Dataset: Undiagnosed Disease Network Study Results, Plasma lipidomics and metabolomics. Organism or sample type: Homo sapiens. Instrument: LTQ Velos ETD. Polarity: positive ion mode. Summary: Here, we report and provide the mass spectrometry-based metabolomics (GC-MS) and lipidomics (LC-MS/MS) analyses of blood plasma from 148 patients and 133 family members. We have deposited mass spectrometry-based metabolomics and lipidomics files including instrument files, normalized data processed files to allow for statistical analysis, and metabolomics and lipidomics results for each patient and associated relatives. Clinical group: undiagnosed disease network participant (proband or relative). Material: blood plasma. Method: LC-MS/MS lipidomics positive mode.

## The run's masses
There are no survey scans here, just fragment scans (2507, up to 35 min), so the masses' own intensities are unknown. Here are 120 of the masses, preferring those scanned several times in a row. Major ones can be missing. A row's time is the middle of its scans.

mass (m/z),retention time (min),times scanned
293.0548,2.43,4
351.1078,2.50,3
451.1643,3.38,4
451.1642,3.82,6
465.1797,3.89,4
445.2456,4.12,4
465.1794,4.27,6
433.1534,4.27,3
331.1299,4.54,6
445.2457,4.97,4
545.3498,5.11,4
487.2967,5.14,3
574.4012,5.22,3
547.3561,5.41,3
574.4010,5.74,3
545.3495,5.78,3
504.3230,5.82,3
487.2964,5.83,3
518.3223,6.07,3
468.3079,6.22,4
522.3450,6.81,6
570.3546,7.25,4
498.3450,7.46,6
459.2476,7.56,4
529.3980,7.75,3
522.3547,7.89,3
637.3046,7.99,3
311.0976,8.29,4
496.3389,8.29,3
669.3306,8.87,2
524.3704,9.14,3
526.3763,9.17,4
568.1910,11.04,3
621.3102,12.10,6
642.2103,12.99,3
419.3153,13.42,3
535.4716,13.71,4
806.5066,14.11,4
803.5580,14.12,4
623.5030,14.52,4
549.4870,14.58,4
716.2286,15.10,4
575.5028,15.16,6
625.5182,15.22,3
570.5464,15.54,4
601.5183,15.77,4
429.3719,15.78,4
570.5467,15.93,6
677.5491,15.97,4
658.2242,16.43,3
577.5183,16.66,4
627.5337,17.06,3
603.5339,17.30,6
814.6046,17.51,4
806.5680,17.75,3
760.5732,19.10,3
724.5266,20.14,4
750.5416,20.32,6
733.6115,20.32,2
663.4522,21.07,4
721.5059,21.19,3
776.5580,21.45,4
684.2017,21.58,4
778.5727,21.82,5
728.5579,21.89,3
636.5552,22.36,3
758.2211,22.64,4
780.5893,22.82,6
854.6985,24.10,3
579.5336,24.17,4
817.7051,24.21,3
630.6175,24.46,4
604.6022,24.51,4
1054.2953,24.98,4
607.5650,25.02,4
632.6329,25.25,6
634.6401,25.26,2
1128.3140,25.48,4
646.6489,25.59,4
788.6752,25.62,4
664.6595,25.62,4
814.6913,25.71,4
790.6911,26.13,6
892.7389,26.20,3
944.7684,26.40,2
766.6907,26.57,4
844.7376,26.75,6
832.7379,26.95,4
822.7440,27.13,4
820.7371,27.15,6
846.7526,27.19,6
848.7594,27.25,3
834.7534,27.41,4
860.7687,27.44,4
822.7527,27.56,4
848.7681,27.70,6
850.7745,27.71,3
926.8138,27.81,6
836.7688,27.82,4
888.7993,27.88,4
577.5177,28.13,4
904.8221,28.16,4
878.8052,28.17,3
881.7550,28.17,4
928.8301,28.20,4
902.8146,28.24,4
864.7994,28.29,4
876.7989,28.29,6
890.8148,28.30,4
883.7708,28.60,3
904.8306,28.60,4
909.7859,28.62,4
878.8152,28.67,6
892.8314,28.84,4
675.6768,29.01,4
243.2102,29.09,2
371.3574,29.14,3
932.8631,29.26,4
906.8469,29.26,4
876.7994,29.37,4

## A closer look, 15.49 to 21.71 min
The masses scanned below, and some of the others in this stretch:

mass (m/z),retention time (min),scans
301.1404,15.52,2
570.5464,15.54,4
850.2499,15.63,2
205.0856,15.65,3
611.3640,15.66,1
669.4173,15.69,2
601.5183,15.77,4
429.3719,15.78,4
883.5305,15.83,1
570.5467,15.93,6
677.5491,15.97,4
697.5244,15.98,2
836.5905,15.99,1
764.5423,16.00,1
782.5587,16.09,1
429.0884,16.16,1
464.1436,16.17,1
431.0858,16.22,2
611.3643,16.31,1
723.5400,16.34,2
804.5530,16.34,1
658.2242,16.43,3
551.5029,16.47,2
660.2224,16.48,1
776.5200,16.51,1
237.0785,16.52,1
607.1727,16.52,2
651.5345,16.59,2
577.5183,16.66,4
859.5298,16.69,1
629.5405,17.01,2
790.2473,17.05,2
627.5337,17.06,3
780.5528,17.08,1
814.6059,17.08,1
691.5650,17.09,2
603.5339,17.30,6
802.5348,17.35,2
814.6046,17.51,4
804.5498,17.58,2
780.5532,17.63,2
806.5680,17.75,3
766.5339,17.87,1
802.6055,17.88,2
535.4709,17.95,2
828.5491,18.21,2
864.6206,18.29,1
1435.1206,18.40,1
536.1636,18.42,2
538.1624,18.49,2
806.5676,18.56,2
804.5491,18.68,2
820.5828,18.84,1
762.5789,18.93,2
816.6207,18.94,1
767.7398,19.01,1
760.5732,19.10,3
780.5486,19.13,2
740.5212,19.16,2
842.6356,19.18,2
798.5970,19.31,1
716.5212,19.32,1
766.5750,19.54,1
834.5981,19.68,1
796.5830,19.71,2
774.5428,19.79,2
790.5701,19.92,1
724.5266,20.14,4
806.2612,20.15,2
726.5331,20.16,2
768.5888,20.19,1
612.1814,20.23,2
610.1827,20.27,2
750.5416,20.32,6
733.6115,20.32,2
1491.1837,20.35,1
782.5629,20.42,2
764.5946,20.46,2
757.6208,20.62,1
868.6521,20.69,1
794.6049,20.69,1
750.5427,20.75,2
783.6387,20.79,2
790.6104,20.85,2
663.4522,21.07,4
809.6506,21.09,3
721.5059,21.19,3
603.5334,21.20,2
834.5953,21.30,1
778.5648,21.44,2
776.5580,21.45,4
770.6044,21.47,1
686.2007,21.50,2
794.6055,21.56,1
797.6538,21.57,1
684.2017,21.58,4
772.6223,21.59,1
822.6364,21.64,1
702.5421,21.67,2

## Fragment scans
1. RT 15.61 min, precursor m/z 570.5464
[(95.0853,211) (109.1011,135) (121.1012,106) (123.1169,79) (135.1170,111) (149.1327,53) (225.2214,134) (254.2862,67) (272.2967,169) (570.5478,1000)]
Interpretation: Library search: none. No formula scored well. Low-mass fragments fit 149.1327 C11H17+, 135.1170 C10H15+, 123.1169 C9H15+, 121.1012 C9H13+, 109.1011 C8H13+, 95.0853 C7H11+.

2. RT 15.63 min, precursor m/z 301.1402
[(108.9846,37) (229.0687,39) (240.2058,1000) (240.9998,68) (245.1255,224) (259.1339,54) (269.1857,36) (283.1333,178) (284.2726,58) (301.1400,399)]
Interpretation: Best ion formula, uncertain: C16H22NaO4+. A better scan would help confirm this.

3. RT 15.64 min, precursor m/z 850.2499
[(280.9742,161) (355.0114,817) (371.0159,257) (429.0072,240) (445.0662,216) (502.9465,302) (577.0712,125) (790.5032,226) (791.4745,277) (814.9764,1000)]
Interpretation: Reads as siloxane background ion. A better scan would help confirm this. Estimated probability 0.93.

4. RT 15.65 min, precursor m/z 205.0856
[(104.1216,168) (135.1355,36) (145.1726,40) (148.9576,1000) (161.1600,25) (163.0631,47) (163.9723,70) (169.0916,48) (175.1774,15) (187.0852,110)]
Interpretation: Best ion formula, uncertain: C12H13O3+. Some main peaks are unassigned, so the spectrum may be mixed.

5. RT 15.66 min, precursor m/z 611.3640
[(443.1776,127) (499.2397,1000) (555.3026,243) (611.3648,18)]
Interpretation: Best ion formula, uncertain: C40H52O3P+. Estimated probability 0.66.
Chance of each structure for C40H51O3P [M+H]+:
  CC(C)(C)c1ccc(OP(Oc2ccc(-c3ccccc3)cc2)Oc2ccc(C(C)(C)C)cc2C(C)(C)C)c(C(C)(C)C)c1 (in silico): 0.10
  other: 0.90
Fragment ions:
  443.1776 C28H28O3P+
  499.2397 C32H36O3P+
  555.3026 C36H44O3P+
  611.3648 C40H52O3P+ (precursor)

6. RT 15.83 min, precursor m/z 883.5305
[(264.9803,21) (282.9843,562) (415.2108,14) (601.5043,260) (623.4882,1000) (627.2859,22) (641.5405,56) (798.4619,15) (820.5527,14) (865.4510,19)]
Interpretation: Likely formula C45H81O13P ([M+Na]+, ion C45H81NaO13P+). A better scan would help confirm this. Estimated probability 0.82.
Fragment ions:
  601.5043 C35H69O7+
  623.4882 C37H67O7+

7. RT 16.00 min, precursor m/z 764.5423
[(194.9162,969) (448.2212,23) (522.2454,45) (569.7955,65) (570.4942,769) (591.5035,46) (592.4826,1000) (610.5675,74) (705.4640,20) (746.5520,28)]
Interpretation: Best ion formula, uncertain: C40H79NO10P+.

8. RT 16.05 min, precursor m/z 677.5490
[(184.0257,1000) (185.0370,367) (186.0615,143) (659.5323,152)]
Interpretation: Best ion formula, uncertain: C37H76N2O6P+. What was isolated is the M+2 isotope of that ion.

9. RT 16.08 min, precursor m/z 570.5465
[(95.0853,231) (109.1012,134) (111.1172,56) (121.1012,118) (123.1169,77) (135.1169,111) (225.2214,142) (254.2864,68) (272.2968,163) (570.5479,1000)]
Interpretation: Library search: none. No formula scored well. Low-mass fragments fit 135.1169 C10H15+, 123.1169 C9H15+, 121.1012 C9H13+, 111.1172 C8H15+, 109.1012 C8H13+, 95.0853 C7H11+.

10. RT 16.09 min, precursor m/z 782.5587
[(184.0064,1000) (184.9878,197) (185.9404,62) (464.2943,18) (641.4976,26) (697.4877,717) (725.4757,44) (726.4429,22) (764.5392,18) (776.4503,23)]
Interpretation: Tentatively the lipid PC 36:5 (C44H79NO8P, [M]+). What was isolated is the M+2 isotope of that ion. Estimated probability 0.54.

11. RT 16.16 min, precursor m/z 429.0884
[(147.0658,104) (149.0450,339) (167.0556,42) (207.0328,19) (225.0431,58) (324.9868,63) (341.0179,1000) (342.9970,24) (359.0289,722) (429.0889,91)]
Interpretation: Reads as siloxane background ion. Estimated probability 0.95.

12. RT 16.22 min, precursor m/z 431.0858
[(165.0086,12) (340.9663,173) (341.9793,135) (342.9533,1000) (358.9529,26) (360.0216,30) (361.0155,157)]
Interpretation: Reads as inorganic or metal-containing ion. A better scan would help confirm this. Estimated probability 0.78.

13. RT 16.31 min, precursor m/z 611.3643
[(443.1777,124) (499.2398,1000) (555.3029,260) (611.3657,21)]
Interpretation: Best ion formula, uncertain: C40H52O3P+. Estimated probability 0.66.
Chance of each structure for C40H51O3P [M+H]+:
  CC(C)(C)c1ccc(OP(Oc2ccc(-c3ccccc3)cc2)Oc2ccc(C(C)(C)C)cc2C(C)(C)C)c(C(C)(C)C)c1 (in silico): 0.10
  other: 0.90
Fragment ions:
  443.1777 C28H28O3P+
  499.2398 C32H36O3P+
  555.3029 C36H44O3P+
  611.3657 C40H52O3P+ (precursor)

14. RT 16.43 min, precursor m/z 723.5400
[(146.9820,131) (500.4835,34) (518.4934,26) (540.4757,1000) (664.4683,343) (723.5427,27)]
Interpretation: Tentatively the lipid SM 34:2;O2 (C39H77N2O6P, [M+Na]+). Estimated probability 0.54.
Fragment ions:
  146.9820 C2H5NaO4P+
  664.4683 C36H68NNaO6P+
  723.5427 C39H77N2NaO6P+ (precursor)

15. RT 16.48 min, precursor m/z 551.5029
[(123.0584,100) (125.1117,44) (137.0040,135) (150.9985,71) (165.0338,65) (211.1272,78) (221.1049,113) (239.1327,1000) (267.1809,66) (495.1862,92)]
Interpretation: Ion formula C35H67O4+; adduct and structure open. A better scan would help confirm this. Some main peaks are unassigned, so the spectrum may be mixed.

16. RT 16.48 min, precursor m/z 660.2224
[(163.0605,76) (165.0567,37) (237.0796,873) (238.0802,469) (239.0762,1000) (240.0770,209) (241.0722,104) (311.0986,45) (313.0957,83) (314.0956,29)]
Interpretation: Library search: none. No formula scored well.

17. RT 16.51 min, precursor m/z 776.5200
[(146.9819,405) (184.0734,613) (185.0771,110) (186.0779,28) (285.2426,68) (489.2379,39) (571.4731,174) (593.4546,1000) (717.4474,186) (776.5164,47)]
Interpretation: Tentatively the lipid PC 34:4 (C42H76NO8P, [M+Na]+). Estimated probability 0.53.
Fragment ions:
  146.9819 C2H5NaO4P+
  285.2426 C17H33O3+
  571.4731 C37H63O4+
  717.4474 C39H67NaO8P+
  776.5164 C42H76NNaO8P+ (precursor)

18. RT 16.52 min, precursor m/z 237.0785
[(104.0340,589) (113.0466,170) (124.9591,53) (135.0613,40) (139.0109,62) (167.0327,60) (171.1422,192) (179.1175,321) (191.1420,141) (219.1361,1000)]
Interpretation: Best ion formula, uncertain: C12H14ClN2O+. A better scan would help confirm this. Some main peaks are unassigned, so the spectrum may be mixed.

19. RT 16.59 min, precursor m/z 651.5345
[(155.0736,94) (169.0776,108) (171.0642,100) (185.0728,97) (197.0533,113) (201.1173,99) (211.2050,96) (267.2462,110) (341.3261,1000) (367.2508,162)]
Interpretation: Ion formula C43H71O4+; adduct and structure open. A better scan would help confirm this. Some main peaks are unassigned, so the spectrum may be mixed.

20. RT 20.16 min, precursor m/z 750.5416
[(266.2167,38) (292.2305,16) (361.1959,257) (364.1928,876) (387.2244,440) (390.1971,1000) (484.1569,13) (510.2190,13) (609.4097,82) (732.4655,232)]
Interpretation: Best ion formula, uncertain: C43H77NO7P+. A better scan would help confirm this. Estimated probability 0.70.
Fragment ions:
  361.1959 C28H25+

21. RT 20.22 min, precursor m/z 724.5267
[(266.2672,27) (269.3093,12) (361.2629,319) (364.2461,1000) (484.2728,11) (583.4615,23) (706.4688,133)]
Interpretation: Best ion formula, uncertain: C41H75NO7P+.

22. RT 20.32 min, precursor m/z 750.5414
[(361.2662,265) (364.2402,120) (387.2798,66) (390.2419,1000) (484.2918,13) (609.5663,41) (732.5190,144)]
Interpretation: Tentatively the lipid PE 38:4 (C43H78NO8P, [M+H-H2O]+). A better scan would help confirm this. Estimated probability 0.67.
Fragment ions:
  390.2419 C26H32NO2+

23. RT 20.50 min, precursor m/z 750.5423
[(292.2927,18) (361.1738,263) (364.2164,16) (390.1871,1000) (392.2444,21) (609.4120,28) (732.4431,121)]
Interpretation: Ion formula C43H77NO7P+; adduct and structure open. A better scan would help confirm this.

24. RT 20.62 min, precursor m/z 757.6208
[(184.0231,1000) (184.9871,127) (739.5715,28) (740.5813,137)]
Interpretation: Best ion formula, uncertain: C43H86N2O6P+.

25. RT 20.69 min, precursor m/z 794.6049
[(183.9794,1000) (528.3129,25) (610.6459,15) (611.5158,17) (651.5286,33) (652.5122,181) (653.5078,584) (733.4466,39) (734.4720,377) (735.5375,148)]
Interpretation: Best ion formula, uncertain: C46H85NO7P+. A better scan would help confirm this.

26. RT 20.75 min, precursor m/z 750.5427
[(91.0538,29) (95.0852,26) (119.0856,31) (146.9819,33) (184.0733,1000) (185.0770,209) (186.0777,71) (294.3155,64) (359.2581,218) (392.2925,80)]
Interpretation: Best ion formula, uncertain: C43H77NO7P+. Estimated probability 0.82.
Fragment ions:
  184.0733 C5H15NO4P+
  294.3155 C20H40N+
  359.2581 C23H35O3+
  392.2925 C20H43NO4P+

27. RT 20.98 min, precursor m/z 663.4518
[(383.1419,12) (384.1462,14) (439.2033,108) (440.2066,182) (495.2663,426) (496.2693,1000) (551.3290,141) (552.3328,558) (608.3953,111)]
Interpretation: Ion formula C42H64O4P+; adduct and structure open.

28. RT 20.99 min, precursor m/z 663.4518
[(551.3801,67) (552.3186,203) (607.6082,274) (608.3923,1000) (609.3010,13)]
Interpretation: Ion formula C42H64O4P+; adduct and structure open. A better scan would help confirm this. Some main peaks are unassigned, so the spectrum may be mixed.

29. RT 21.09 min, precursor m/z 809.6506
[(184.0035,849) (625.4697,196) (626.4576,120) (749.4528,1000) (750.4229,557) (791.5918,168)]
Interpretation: Best ion formula, uncertain: C47H90N2O6P+. A better scan would help confirm this. Some main peaks are unassigned, so the spectrum may be mixed.

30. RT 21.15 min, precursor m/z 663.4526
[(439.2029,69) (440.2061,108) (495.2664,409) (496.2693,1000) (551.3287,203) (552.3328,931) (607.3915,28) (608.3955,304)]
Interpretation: [M+H]+ of C42H63O4P, probably Tris(2,4-di-tert-butylphenyl)phosphate, CC(C)(C)c1ccc(OP(=O)(Oc2ccc(C(C)(C)C)cc2C(C)(C)C)Oc2ccc(C(C)(C)C)cc2C(C)(C)C)c(C(C)(C)C)c1.

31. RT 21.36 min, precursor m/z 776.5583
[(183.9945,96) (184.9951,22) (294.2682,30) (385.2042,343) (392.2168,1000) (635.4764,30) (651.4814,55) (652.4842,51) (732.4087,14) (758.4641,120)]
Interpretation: Ion formula C45H79NO7P+; adduct and structure open. A better scan would help confirm this.

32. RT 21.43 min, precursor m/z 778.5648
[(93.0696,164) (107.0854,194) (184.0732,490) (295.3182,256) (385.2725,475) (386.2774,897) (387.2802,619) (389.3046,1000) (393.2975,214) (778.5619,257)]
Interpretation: Best ion formula, uncertain: C45H79NO7P+. What was isolated is the M+2 isotope of that ion. Estimated probability 0.54.

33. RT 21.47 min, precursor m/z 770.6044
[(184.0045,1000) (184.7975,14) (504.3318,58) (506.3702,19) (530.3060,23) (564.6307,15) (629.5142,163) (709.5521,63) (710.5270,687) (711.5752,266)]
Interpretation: Best ion formula, uncertain: C44H85NO7P+.

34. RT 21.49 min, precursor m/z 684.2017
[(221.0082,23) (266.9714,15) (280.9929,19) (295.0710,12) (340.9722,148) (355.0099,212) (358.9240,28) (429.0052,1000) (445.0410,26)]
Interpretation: Reads as siloxane background ion. A better scan would help confirm this. Estimated probability 0.93.

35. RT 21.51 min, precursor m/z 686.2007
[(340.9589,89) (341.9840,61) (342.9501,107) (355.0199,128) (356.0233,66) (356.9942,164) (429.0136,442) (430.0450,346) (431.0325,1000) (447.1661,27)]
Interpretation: Reads as siloxane background ion. A better scan would help confirm this. Estimated probability 0.93.

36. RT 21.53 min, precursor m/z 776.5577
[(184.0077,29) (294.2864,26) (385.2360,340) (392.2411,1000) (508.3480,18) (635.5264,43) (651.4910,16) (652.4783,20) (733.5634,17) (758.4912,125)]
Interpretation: Ion formula C45H79NO7P+; adduct and structure open. A better scan would help confirm this.

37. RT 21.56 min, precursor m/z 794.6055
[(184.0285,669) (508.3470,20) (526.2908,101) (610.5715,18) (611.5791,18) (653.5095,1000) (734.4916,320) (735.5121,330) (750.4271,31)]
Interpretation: Best ion formula, uncertain: C46H85NO7P+. A better scan would help confirm this.

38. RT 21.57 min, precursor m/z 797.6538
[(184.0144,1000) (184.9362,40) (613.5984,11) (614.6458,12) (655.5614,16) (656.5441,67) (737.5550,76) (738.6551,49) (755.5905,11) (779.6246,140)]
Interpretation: Best ion formula, uncertain: C46H90N2O6P+. A better scan would help confirm this.

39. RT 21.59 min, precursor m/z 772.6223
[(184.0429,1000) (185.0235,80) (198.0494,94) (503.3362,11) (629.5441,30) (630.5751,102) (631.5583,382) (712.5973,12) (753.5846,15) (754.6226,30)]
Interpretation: Best ion formula, uncertain: C44H87NO7P+. A better scan would help confirm this. Estimated probability 0.51.

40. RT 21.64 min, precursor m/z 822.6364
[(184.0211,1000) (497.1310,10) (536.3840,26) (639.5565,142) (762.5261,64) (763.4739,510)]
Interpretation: Best ion formula, uncertain: C48H89NO7P+. A better scan would help confirm this. Some main peaks are unassigned, so the spectrum may be mixed.

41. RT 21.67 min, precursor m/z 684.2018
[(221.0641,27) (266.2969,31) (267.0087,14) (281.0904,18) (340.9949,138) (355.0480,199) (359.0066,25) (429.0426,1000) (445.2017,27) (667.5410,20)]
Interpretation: Reads as siloxane background ion. A better scan would help confirm this. Estimated probability 0.93.

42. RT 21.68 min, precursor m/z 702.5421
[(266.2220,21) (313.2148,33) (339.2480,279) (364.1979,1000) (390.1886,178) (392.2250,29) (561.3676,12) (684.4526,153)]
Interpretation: Ion formula C39H77NO7P+; adduct and structure open. A better scan would help confirm this.

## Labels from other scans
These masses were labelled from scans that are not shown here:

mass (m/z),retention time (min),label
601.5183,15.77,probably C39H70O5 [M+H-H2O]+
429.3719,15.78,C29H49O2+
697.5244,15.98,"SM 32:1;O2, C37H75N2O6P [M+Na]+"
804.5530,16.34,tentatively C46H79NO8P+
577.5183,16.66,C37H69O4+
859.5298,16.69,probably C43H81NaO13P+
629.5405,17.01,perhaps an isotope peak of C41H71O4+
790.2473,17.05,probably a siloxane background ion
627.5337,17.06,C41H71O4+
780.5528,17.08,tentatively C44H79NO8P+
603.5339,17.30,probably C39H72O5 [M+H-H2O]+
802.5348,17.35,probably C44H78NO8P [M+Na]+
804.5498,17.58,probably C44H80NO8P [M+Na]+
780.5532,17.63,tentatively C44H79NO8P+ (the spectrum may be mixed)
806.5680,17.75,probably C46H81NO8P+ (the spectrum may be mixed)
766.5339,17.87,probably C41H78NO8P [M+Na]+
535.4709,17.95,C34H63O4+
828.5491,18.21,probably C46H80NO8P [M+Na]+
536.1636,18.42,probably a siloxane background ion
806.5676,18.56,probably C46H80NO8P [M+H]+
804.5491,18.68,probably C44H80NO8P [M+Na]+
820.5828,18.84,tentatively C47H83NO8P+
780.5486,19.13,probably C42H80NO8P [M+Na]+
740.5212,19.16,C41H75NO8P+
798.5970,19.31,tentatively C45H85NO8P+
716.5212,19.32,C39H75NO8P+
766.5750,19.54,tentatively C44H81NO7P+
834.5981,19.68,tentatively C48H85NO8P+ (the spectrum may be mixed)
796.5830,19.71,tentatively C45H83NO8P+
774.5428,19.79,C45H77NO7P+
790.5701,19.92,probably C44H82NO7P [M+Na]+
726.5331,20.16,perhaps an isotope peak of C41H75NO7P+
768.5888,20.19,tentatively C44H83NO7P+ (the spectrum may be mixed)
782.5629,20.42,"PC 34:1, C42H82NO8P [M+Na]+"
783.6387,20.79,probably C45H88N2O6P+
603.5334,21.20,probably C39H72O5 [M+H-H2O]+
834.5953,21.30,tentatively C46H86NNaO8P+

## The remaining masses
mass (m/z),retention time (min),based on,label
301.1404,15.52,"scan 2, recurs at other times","tentatively C16H22NaO4+ (perhaps background, or a peak's tail)"
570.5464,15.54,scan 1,unassigned
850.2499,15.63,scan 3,probably a siloxane background ion
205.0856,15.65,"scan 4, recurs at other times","tentatively C12H13O3+ (the spectrum may be mixed) (perhaps background, or a peak's tail)"
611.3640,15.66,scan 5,tentatively C40H52O3P+
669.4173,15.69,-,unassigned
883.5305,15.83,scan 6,probably C45H81O13P [M+Na]+
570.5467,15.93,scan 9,unassigned
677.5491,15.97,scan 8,perhaps an isotope peak of C37H76N2O6P+
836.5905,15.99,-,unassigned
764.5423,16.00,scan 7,tentatively C40H79NO10P+
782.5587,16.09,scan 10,perhaps an isotope peak of C44H79NO8P+
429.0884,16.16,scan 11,probably a siloxane background ion
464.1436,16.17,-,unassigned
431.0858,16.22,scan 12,probably an inorganic or metal-containing ion
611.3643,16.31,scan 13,tentatively C40H52O3P+
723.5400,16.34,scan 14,"tentatively SM 34:2;O2, C39H77N2O6P [M+Na]+"
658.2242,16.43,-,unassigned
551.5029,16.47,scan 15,probably C35H67O4+ (the spectrum may be mixed)
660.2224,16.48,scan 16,unassigned
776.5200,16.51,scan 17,"tentatively PC 34:4, C42H76NO8P [M+Na]+"
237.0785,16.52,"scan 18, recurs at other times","tentatively C12H14ClN2O+ (the spectrum may be mixed) (perhaps background, or a peak's tail)"
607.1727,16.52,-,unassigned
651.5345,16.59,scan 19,probably C43H71O4+ (the spectrum may be mixed)
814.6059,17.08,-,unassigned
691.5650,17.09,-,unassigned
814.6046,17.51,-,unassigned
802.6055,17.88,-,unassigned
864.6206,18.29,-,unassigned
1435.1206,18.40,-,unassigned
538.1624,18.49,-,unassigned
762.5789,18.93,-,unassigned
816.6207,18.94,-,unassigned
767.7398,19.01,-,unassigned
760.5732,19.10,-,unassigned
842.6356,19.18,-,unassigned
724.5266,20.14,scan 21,tentatively C41H75NO7P+
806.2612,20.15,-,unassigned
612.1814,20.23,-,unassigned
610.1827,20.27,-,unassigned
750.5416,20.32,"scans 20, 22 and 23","tentatively PE 38:4, C43H78NO8P [M+H-H2O]+"
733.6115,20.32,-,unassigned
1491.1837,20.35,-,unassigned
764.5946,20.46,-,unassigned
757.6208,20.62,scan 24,tentatively C43H86N2O6P+
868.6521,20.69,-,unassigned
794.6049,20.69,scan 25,tentatively C46H85NO7P+
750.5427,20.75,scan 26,tentatively C43H77NO7P+
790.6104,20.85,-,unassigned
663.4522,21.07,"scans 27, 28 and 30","likely Tris(2,4-di-tert-butylphenyl)phosphate, C42H63O4P [M+H]+, usually a lab contaminant"
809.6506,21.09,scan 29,tentatively C47H90N2O6P+ (the spectrum may be mixed)
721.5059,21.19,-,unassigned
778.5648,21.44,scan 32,perhaps an isotope peak of C45H79NO7P+
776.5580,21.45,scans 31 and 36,probably C45H79NO7P+
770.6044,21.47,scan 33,tentatively C44H85NO7P+
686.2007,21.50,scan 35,probably a siloxane background ion
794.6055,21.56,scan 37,tentatively C46H85NO7P+
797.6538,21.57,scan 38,tentatively C46H90N2O6P+
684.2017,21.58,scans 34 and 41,probably a siloxane background ion
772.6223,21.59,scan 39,tentatively C44H87NO7P+
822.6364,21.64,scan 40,tentatively C48H89NO7P+ (the spectrum may be mixed)
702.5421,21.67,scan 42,probably C39H77NO7P+